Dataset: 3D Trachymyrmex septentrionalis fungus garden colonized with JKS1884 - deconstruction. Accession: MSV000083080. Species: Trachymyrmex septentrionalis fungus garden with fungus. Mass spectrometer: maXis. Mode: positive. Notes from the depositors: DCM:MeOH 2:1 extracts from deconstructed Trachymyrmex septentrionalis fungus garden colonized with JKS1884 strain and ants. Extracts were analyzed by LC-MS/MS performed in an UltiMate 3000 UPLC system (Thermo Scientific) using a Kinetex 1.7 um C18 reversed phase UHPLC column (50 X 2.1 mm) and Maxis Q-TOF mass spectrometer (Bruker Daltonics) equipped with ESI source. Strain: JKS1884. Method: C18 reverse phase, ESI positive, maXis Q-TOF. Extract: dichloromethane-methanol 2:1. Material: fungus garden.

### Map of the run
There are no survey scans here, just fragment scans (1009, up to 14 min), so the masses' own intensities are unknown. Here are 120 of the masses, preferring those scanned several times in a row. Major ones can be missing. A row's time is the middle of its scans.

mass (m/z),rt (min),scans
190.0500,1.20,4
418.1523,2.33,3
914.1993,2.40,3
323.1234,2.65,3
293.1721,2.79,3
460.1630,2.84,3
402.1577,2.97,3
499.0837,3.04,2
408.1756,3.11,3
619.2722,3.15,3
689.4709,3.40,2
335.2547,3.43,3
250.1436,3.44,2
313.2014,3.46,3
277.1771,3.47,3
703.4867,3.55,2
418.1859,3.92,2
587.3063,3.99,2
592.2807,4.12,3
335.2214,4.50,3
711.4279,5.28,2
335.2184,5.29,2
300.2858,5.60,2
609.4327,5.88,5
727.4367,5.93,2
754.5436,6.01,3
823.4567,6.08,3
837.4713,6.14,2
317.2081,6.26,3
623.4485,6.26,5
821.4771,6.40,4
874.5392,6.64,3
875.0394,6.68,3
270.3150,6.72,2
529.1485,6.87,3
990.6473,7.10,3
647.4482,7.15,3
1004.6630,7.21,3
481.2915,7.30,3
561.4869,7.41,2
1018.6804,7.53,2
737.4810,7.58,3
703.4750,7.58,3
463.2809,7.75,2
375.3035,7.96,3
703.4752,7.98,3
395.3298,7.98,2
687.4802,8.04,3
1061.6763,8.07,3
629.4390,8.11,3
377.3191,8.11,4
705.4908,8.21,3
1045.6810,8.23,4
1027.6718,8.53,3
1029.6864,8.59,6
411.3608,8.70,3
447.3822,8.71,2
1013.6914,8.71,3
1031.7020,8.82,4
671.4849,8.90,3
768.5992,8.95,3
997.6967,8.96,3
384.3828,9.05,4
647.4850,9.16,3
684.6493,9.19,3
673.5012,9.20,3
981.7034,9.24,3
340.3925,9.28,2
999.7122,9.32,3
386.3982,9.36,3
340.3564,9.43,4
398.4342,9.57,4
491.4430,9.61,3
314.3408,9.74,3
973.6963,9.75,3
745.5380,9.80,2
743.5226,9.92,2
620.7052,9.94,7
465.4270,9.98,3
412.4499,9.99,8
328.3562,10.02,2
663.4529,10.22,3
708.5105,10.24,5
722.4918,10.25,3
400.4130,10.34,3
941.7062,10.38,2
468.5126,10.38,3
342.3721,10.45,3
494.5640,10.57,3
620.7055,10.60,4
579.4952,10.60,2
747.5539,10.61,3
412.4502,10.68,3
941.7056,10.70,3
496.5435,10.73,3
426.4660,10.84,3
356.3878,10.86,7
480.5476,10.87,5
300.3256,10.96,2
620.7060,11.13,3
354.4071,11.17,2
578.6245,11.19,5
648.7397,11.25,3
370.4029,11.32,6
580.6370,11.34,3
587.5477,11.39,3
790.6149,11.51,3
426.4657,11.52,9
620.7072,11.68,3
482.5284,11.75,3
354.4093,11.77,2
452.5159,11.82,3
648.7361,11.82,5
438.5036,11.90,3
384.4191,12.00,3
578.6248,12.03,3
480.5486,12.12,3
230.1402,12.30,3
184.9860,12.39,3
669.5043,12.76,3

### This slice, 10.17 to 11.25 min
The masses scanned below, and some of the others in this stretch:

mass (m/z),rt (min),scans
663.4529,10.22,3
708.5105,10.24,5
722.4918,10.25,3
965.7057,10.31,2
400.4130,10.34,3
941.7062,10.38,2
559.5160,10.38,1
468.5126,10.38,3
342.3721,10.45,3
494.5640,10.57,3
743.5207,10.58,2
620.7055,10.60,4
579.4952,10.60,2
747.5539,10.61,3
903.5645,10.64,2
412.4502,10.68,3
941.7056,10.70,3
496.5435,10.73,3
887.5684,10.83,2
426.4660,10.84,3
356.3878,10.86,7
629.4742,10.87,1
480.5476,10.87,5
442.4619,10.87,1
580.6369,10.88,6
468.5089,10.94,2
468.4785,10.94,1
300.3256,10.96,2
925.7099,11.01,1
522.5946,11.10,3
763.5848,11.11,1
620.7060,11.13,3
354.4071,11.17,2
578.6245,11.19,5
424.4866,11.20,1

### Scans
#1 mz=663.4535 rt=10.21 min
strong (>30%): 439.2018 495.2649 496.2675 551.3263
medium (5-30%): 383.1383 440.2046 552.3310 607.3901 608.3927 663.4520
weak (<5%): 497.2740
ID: Fragment formulas: 607.3901 C38H56O4P+, 551.3263 C34H48O4P+, 495.2649 C30H40O4P+, 439.2018 C26H32O4P+. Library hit: Tris(2,4-di-tert-butylphenyl)phosphate; C42H63O4P; [M+H]+; CC(C)(C)c1ccc(OP(=O)(Oc2ccc(C(C)(C)C)cc2C(C)(C)C)Oc2ccc(C(C)(C)C)cc2C(C)(C)C)c(C(C)(C)C)c1.

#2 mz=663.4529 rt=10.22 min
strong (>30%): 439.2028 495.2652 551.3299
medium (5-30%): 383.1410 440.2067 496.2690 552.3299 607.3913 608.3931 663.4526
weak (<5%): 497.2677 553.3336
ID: Fragments: 551.3299 C34H48O4P+, 495.2652 C30H40O4P+. Putatively Tris(2,4-di-tert-butylphenyl)phosphate (C42H63O4P, [M+H]+): CC(C)(C)c1ccc(OP(=O)(Oc2ccc(C(C)(C)C)cc2C(C)(C)C)Oc2ccc(C(C)(C)C)cc2C(C)(C)C)c(C(C)(C)C)c1

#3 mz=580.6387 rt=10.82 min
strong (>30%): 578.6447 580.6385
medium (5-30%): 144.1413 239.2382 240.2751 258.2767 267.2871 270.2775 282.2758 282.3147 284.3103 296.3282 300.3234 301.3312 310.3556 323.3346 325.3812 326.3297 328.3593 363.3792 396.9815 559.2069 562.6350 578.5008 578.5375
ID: Tentative composition C39H82NO+. This scan alone may not settle the call.

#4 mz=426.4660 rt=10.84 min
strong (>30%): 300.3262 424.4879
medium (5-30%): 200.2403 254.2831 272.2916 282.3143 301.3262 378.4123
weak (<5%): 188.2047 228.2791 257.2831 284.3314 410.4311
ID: Tentative composition C28H60NO+. This scan alone may not settle the call. Some main peaks are unassigned, so the spectrum may be mixed.

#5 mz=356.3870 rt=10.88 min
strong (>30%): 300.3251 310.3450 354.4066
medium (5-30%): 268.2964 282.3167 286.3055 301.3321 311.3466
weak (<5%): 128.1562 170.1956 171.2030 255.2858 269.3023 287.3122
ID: Losses from the precursor: C2H6O to 310.3450, C4H8 to 300.3251.

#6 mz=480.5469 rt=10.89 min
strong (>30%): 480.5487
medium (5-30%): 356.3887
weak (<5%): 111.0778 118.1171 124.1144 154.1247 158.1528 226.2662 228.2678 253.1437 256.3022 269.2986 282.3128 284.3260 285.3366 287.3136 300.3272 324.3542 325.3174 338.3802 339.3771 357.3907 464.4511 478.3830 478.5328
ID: Tentative composition C33H70N+. This scan alone may not settle the call.

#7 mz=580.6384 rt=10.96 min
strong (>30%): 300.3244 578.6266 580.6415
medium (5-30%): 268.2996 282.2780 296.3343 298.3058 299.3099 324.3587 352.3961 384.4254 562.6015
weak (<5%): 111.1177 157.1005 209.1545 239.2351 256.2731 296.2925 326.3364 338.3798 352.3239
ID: Tentative composition C39H82NO+. This scan alone may not settle the call.

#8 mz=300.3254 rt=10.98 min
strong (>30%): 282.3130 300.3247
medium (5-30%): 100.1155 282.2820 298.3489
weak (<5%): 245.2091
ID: Ion formula C19H42NO+; adduct and structure open. This scan alone may not settle the call.

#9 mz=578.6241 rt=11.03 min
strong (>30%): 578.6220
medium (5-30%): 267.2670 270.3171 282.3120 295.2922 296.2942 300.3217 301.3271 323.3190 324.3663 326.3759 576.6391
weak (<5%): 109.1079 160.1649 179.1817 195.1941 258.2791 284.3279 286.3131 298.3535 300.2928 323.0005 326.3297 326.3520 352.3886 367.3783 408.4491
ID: Tentative composition C39H80NO+. This scan alone may not settle the call.

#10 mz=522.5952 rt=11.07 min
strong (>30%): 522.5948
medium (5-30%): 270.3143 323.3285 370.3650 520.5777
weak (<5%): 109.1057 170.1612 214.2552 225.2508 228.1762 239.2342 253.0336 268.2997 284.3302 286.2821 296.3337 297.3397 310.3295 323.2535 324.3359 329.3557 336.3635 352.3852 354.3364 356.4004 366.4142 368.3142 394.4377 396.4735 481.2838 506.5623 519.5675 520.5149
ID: Assigned ions: 284.3302 C19H42N+, 268.2997 C18H38N+. Tentative composition C36H76N+.

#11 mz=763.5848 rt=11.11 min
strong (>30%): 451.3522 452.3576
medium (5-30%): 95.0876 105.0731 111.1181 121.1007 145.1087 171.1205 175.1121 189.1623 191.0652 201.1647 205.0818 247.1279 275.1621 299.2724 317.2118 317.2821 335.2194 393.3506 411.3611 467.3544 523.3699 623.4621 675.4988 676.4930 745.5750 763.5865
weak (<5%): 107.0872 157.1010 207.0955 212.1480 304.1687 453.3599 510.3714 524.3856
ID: Losses from the precursor: H2O to 745.5750. By mass alone: 121.1007 C9H13+.

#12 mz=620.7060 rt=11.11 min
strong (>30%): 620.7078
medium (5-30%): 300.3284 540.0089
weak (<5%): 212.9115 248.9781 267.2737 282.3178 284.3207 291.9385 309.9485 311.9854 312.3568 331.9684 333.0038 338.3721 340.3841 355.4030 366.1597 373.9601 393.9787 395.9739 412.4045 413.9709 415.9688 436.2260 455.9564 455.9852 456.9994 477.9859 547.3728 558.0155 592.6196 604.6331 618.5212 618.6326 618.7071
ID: Reads as inorganic or metal-containing ion. This scan alone may not settle the call.

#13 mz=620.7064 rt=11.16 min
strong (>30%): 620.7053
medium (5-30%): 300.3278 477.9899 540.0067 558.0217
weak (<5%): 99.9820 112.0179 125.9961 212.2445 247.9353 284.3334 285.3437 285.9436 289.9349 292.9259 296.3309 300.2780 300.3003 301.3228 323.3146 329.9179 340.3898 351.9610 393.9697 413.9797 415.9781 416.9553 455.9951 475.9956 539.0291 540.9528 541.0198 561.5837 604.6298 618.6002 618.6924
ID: Reads as inorganic or metal-containing ion. This scan alone may not settle the call.

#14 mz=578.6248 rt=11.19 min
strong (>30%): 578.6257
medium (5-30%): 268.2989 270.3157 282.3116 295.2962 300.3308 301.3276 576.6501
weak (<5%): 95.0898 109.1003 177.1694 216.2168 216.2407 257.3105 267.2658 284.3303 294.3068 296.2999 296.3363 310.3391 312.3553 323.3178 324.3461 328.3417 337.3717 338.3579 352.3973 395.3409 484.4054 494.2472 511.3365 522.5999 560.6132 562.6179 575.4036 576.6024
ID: Tentative composition C39H80NO+. This scan alone may not settle the call.

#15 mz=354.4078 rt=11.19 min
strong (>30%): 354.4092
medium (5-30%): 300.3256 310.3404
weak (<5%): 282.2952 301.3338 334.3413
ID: Tentative composition C24H52N+. This scan alone may not settle the call.

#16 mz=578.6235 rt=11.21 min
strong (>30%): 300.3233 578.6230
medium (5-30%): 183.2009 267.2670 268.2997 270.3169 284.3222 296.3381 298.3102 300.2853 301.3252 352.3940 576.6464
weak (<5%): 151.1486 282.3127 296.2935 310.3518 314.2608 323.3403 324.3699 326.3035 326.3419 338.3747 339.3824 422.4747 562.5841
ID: Tentative composition C39H80NO+. This scan alone may not settle the call.

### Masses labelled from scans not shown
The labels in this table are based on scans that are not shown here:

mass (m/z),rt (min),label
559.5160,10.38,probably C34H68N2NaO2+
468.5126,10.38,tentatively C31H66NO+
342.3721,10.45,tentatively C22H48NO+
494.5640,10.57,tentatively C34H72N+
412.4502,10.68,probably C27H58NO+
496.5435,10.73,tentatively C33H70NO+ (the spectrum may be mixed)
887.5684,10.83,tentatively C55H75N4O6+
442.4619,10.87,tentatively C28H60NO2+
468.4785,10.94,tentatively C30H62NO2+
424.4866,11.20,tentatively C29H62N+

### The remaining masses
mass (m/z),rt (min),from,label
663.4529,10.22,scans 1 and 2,"putatively Tris(2,4-di-tert-butylphenyl)phosphate, C42H63O4P [M+H]+, usually a lab contaminant"
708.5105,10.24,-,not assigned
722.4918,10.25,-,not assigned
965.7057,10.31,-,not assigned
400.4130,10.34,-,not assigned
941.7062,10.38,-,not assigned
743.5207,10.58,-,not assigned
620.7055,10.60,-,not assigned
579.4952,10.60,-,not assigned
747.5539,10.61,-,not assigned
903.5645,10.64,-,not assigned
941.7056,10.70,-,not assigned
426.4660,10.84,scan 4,tentatively C28H60NO+ (the spectrum may be mixed)
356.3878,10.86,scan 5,not assigned
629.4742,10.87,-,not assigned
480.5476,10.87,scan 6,tentatively C33H70N+
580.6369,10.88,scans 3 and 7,tentatively C39H82NO+
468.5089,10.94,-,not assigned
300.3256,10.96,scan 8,probably C19H42NO+
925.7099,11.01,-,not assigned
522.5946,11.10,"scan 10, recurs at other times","tentatively C36H76N+ (perhaps background, or a peak's tail)"
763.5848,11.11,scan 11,not assigned
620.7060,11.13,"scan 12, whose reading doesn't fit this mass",not assigned
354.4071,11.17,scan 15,tentatively C24H52N+
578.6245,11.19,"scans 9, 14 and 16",tentatively C39H80NO+